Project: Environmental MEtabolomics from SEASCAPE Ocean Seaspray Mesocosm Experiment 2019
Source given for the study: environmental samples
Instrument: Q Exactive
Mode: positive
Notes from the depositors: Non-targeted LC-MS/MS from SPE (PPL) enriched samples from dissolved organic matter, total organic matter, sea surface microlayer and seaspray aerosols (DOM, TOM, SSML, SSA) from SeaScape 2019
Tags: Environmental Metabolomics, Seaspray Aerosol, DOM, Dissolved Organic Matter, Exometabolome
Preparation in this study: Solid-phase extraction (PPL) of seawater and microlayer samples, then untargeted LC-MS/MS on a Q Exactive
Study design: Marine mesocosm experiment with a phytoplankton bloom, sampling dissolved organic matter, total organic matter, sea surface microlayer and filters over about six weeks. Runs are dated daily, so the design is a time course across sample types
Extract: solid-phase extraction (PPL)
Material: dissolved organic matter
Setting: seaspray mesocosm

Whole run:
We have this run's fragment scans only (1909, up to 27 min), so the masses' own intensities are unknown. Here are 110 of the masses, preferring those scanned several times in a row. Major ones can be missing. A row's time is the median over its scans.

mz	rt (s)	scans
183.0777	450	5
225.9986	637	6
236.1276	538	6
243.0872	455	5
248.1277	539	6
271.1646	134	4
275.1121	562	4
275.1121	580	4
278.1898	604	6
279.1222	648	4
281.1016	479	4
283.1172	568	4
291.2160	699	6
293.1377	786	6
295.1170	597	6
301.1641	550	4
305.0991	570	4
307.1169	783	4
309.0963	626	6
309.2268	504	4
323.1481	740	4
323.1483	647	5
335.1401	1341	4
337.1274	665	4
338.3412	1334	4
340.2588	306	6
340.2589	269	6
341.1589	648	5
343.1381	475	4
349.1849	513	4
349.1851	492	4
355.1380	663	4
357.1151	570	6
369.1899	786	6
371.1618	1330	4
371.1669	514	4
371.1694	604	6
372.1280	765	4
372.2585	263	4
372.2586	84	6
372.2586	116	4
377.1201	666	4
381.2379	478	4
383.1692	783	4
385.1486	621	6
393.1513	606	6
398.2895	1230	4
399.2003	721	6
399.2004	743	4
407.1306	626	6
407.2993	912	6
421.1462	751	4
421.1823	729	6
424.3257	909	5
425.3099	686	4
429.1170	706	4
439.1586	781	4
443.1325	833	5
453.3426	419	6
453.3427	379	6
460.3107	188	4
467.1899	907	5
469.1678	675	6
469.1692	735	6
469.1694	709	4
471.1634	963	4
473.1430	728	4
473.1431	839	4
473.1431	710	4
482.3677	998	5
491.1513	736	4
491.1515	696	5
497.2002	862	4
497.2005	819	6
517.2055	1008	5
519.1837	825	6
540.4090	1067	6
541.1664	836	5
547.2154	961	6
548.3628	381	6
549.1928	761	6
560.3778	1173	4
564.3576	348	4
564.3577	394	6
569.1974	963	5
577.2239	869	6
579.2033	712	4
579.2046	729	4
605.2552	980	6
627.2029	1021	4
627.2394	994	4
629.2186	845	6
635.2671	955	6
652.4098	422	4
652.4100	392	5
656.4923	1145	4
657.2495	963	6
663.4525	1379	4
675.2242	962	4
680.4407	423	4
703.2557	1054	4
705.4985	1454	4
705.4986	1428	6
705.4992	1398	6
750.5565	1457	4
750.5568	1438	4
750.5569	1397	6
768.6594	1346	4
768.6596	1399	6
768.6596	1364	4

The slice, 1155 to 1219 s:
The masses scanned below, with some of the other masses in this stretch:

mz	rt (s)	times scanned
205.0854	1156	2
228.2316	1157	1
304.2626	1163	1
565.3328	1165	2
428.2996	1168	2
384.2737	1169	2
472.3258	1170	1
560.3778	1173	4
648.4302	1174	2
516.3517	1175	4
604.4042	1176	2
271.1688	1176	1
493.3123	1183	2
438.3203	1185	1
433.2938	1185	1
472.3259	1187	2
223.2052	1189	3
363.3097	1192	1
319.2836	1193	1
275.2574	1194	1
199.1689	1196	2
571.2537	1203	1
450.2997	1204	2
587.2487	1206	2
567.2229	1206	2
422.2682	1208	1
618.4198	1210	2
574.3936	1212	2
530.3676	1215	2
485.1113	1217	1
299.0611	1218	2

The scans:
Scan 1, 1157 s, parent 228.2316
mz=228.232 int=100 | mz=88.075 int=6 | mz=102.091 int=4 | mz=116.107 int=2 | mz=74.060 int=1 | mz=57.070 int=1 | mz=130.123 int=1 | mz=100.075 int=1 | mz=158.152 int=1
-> Assigned ions: 116.107 C6H14NO+, 102.091 C5H12NO+, 88.075 C4H10NO+. [M+H]+ of C14H29NO: Tetradecanamide, CCCCCCCCCCCCCC(N)=O, or an isomer much like it. Confidence 0.90. Likely class: Fatty Acyls.

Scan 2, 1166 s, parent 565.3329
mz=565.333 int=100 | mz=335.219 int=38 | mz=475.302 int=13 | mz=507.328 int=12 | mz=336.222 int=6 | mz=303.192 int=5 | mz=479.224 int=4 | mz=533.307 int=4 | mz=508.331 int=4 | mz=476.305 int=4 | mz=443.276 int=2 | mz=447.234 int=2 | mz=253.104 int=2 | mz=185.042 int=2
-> C29H50NaO9+; most likely C29H50O9 as [M+Na]+. No structure assigned. Confidence 0.96.

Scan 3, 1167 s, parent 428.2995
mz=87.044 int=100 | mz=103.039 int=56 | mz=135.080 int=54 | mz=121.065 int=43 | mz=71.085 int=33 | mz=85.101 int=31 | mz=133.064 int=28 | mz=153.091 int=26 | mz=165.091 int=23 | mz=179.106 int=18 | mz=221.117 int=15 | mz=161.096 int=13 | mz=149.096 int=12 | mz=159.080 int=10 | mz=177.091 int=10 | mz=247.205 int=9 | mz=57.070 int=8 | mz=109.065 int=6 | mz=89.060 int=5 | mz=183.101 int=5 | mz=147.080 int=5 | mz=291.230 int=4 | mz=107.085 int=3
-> Ion formula C23H42NO6+; adduct and structure open. Confidence 0.96.

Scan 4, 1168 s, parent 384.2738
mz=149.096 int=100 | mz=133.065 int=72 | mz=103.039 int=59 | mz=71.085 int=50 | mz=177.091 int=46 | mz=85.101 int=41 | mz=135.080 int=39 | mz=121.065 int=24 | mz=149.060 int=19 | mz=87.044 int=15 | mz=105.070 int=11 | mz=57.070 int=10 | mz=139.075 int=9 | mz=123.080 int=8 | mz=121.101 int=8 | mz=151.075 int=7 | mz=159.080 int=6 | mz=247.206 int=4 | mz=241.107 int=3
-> Ion formula C21H38NO5+; adduct and structure open. Confidence 0.90.

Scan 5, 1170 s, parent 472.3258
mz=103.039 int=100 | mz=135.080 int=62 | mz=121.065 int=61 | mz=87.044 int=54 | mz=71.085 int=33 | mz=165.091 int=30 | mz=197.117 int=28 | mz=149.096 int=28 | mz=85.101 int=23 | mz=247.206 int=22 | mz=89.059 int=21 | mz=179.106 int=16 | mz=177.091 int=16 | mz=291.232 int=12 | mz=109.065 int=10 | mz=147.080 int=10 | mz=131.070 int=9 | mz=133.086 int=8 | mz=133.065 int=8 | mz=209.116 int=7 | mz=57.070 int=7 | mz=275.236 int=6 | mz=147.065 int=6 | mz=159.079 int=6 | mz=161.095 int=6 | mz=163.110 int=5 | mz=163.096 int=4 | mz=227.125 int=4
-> [M+NH4]+ of C25H42O7; a weak lead is CCCCCCCCCc1ccc(OCCOCCOCCOCCOCC(=O)O)cc1 or something close to it. Confidence 0.52.
Structure candidates for C25H42O7 [M+NH4]+, most likely first: CCCCCCCCCc1ccc(OCCOCCOCCOCCOCC(=O)O)cc1: 21%; CCC(C)CCC(CC)c1ccc(OCCOCCOCCOCCOCC(=O)O)cc1: 9%; CCCCCCC(C)(C)c1ccc(OCCOCCOCCOCCOCC(=O)O)cc1 (in silico): 5%; something else: 65%

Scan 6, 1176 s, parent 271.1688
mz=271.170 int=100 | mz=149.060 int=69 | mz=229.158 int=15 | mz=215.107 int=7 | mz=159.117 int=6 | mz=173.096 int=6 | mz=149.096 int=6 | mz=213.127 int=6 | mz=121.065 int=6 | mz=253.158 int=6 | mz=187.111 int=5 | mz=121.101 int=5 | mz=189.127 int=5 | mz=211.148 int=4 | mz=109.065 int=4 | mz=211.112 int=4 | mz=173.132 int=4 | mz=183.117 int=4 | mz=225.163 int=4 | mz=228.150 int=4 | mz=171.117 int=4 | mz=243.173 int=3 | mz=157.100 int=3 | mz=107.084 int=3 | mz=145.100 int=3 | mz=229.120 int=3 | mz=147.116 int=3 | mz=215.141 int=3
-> Ion formula C18H23O2+; adduct and structure open. Confidence 0.98.

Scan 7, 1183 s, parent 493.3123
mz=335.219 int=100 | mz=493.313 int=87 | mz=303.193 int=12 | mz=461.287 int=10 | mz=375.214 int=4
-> C26H46NaO7+; most likely C26H46O7 as [M+Na]+. No structure assigned. Confidence 0.98.

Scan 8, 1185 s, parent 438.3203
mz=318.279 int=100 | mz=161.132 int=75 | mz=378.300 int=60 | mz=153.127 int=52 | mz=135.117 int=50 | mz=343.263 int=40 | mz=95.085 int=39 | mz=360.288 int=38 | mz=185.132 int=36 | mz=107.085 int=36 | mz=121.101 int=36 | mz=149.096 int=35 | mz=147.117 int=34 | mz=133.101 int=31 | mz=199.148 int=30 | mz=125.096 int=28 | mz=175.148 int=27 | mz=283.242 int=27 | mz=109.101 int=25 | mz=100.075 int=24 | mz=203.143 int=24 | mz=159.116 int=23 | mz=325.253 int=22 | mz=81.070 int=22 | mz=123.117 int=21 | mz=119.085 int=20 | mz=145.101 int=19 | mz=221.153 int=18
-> Peaks explained: 378.300 C23H40NO3+, 343.263 C23H35O2+, 318.279 C21H36NO+, 161.132 C12H17+, 153.127 C10H17O+, 135.117 C10H15+. Ion formula C25H44NO5+; adduct and structure open. Confidence 0.99.

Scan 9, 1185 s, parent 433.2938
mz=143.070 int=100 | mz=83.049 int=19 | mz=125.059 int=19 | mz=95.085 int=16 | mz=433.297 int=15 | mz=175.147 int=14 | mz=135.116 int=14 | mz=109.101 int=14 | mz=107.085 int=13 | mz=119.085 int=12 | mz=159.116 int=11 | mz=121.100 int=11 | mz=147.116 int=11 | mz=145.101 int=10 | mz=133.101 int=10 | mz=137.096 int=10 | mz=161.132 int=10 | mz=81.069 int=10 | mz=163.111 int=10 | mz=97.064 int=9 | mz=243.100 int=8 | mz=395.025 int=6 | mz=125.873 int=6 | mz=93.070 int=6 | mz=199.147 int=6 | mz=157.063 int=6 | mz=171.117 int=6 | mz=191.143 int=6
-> Fragments: 143.070 C7H11O3+, 125.059 C7H9O2+, 83.049 C5H7O+. Ion formula C26H41O5+; adduct and structure open. Confidence 1.00.

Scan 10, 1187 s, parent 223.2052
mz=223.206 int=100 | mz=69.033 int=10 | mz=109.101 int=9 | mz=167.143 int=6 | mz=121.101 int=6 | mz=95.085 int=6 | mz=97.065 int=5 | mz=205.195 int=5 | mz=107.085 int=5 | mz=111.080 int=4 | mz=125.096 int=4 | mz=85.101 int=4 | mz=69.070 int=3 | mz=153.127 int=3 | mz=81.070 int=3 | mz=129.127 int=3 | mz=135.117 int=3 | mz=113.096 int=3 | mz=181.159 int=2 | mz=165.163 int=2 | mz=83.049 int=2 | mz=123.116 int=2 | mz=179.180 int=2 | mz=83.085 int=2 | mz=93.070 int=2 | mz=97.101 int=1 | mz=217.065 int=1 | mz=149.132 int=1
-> Fragment formulas: 109.101 C8H13+, 69.033 C4H5O+. C15H27O+; most likely C15H26O as [M+H]+. No structure assigned. Confidence 0.72.

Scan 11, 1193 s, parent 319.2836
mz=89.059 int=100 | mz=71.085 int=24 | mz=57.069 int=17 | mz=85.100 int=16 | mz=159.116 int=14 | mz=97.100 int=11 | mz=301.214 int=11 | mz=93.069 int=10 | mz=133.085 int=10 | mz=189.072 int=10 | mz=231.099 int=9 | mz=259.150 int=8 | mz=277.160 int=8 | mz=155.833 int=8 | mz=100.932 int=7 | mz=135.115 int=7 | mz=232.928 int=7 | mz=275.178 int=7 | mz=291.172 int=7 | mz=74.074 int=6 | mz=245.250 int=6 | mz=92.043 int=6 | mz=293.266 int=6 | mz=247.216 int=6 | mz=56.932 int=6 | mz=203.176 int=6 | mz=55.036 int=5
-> [M+H]+ of C18H38O4; a weak lead is Triethylene Glycol Monododecyl Ether, CCCCCCCCCCCCOCCOCCOCCO or something close to it. Confidence 0.58. Likely class: Organooxygen compounds.
Structure candidates for C18H38O4 [M+H]+, most likely first: Triethylene Glycol Monododecyl Ether, CCCCCCCCCCCCOCCOCCOCCO: 14%; 2-[2-[2-(4-methylundecoxy)ethoxy]ethoxy]ethanol, CCCCCCCC(C)CCCOCCOCCOCCO: 5%; something else: 81%

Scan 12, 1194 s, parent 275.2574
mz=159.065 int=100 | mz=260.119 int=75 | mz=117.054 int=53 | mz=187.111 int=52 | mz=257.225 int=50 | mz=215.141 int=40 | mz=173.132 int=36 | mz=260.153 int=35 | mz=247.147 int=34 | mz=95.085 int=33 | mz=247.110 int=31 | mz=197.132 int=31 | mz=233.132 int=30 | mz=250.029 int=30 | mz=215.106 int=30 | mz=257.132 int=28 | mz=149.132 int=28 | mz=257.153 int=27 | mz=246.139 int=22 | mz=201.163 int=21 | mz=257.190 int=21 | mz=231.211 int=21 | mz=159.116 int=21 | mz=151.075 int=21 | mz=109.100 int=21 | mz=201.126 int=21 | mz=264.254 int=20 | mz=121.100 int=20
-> Ion formula C16H35O3+; adduct and structure open. A better scan would help confirm this.

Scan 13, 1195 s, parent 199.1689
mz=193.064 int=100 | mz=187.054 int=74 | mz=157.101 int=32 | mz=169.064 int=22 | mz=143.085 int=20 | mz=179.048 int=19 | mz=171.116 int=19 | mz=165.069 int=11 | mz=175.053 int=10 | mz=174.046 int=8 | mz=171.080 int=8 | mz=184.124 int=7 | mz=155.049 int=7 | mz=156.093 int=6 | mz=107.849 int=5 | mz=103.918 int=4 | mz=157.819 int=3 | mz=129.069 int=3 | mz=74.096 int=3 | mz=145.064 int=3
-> Tentative composition C12H23O2+. This spectrum alone may not be enough to confirm it.

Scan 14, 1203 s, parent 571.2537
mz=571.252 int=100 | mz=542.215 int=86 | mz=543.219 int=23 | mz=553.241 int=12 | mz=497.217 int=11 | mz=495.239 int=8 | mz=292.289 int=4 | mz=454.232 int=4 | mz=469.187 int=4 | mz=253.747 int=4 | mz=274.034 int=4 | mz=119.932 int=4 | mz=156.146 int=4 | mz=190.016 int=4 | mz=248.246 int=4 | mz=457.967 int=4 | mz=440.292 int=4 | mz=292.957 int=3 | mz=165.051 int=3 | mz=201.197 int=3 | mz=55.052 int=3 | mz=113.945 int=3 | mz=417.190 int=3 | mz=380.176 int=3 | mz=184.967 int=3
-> C32H35N4O6+; most likely C32H34N4O6 as [M+H]+. No structure assigned. Confidence 0.92. Likely class: Tetrapyrroles and derivatives.

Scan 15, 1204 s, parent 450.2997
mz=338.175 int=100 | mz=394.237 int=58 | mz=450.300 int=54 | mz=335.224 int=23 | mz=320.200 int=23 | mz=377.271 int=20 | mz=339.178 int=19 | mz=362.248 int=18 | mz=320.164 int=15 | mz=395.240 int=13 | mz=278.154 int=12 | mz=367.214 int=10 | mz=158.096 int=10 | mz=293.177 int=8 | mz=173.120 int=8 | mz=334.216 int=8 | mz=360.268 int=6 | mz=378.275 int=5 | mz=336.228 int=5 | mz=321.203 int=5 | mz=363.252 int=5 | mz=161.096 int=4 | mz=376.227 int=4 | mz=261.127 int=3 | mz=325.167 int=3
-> Assigned product ions: 394.237 C25H32NO3+, 362.248 C25H32NO+, 338.175 C21H24NO3+, 320.200 C22H26NO+. C29H40NO3+; most likely C29H39NO3 as [M+H]+. No structure assigned. Confidence 0.72.

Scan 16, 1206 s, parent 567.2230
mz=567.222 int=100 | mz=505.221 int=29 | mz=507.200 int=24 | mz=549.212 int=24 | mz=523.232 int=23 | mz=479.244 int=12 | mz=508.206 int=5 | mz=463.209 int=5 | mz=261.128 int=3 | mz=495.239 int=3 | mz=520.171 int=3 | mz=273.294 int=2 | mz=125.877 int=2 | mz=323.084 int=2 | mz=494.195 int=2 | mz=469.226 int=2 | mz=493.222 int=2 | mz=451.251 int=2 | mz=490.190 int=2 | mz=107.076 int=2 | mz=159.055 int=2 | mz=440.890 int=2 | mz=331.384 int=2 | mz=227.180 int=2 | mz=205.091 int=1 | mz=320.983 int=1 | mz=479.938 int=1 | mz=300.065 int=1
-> Fragments: 549.212 C32H29N4O5+, 507.200 C30H27N4O4+, 505.221 C31H29N4O3+. C32H31N4O6+; most likely C32H30N4O6 as [M+H]+. No structure assigned. Confidence 0.94. Likely class: Tetrapyrroles and derivatives.

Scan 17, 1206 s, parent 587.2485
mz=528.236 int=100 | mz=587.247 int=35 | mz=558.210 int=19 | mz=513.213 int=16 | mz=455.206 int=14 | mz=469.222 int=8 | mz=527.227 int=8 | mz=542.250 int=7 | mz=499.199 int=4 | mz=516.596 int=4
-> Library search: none. Formula candidates: C32H35N4O7+, score 0.12. Precursor loses C5H8O4 to 455.206.

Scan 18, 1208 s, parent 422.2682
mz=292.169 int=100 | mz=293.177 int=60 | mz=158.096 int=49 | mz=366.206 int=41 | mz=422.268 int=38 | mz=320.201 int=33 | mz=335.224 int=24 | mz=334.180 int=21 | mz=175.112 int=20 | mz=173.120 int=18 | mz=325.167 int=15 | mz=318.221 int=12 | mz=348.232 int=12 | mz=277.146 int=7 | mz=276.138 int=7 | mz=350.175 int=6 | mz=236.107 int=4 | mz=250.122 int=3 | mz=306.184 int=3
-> C27H36NO3+; most likely C27H35NO3 as [M+H]+. No structure assigned. Confidence 0.70.

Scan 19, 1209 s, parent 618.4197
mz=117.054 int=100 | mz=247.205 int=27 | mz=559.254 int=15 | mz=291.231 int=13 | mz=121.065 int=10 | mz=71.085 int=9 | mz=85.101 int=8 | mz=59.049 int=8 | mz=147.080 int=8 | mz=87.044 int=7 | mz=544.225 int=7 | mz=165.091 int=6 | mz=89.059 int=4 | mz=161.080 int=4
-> Fragment formulas: 247.205 C17H27O+, 117.054 C5H9O3+. [M+NH4]+ of C32H56O10; a weak lead is CCCCCCCCCc1ccc(OCCOCCOCCOCCOCCOCCOCCOCC(=O)OC)cc1 or something close to it. Confidence 0.53. Likely class: Phenol ethers.
Structure candidates for C32H56O10 [M+NH4]+, most likely first: CCCCCCCCCc1ccc(OCCOCCOCCOCCOCCOCCOCCOCC(=O)OC)cc1: 35%; CCCCCCCCCc1ccc(OCCOCCOCCOCCOCCOCCOCCOCCC(=O)O)cc1: 7%; something else: 58%

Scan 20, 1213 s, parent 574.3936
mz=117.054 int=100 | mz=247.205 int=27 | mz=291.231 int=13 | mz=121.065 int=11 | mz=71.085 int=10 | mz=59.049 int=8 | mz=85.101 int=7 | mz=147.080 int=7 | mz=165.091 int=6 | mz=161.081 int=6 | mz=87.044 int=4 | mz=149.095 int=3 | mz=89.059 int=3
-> [M+NH4]+ of C30H52O9; a weak lead is CCCCCCCCCc1ccc(OCCOCCOCCOCCOCCOCCOCC(=O)OC)cc1 or something close to it. Confidence 0.53. Likely class: Phenol ethers.
Structure candidates for C30H52O9 [M+NH4]+, most likely first: CCCCCCCCCc1ccc(OCCOCCOCCOCCOCCOCCOCC(=O)OC)cc1: 41%; CCCCCCCCCc1ccc(OCCOCCOCCOCCOCCOCCOCCC(=O)O)cc1: 19%; something else: 40%

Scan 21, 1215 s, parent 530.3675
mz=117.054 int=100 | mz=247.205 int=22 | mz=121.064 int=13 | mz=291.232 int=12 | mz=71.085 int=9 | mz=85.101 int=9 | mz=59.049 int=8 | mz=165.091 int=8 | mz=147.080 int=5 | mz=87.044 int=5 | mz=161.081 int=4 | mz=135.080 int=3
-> Fragments: 291.232 C19H31O2+, 247.205 C17H27O+, 121.064 C8H9O+, 117.054 C5H9O3+. [M+NH4]+ of C28H48O8; a weak lead is CCCCCCCCCc1ccc(OCCOCCOCCOCCOCCOCC(=O)OC)cc1 or something close to it. Confidence 0.51.
Structure candidates for C28H48O8 [M+NH4]+, most likely first: CCCCCCCCCc1ccc(OCCOCCOCCOCCOCCOCC(=O)OC)cc1: 27%; CCCCCCC(C)(C)c1ccc(OCCOCCOCCOCCOCCOCC(=O)OC)cc1 (in silico): 9%; something else: 64%

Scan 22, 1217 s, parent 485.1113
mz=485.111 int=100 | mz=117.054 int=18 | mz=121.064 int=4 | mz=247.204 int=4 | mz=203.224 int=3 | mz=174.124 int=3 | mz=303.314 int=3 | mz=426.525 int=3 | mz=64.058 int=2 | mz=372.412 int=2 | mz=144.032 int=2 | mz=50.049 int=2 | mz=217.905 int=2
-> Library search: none. No formula scored well. Fragments with one fitting formula: 174.124 C7H16N3O2+, 117.054 C5H9O3+.

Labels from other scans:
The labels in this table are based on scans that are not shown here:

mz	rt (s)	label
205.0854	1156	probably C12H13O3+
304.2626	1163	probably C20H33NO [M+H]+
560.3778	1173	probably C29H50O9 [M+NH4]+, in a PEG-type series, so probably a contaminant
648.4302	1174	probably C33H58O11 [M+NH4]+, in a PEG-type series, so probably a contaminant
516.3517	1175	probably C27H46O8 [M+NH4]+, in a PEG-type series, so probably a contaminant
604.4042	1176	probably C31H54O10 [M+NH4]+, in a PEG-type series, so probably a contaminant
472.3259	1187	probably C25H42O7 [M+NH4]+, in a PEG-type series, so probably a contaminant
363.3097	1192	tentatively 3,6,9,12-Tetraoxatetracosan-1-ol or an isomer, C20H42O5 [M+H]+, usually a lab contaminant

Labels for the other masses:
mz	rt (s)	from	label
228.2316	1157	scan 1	Tetradecanamide or an isomer, C14H29NO [M+H]+, usually a lab contaminant
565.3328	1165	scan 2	probably C29H50O9 [M+Na]+
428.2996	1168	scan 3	C23H42NO6+, in a PEG-type series, so probably a contaminant
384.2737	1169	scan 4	C21H38NO5+, in a PEG-type series, so probably a contaminant
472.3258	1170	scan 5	tentatively CCCCCCCCCc1ccc(OCCOCCOCCOCCOCC(=O)O)cc1 or an isomer, C25H42O7 [M+NH4]+, usually a lab contaminant
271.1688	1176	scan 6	C18H23O2+
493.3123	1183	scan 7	probably C26H46O7 [M+Na]+
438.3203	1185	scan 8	C25H44NO5+
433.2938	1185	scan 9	C26H41O5+
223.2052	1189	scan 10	probably C15H26O [M+H]+
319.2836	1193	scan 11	tentatively Triethylene Glycol Monododecyl Ether or an isomer, C18H38O4 [M+H]+, usually a lab contaminant
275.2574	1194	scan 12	probably C16H35O3+
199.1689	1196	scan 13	tentatively C12H23O2+
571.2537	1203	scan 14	probably C32H34N4O6 [M+H]+
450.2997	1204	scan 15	probably C29H39NO3 [M+H]+
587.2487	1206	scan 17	unassigned
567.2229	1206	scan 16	probably C32H30N4O6 [M+H]+
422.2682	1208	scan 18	probably C27H35NO3 [M+H]+
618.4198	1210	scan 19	tentatively CCCCCCCCCc1ccc(OCCOCCOCCOCCOCCOCCOCCOCC(=O)OC)cc1 or an isomer, C32H56O10 [M+NH4]+, usually a lab contaminant
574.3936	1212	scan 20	tentatively CCCCCCCCCc1ccc(OCCOCCOCCOCCOCCOCCOCC(=O)OC)cc1 or an isomer, C30H52O9 [M+NH4]+, usually a lab contaminant
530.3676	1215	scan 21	tentatively CCCCCCCCCc1ccc(OCCOCCOCCOCCOCCOCC(=O)OC)cc1 or an isomer, C28H48O8 [M+NH4]+, usually a lab contaminant
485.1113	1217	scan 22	unassigned
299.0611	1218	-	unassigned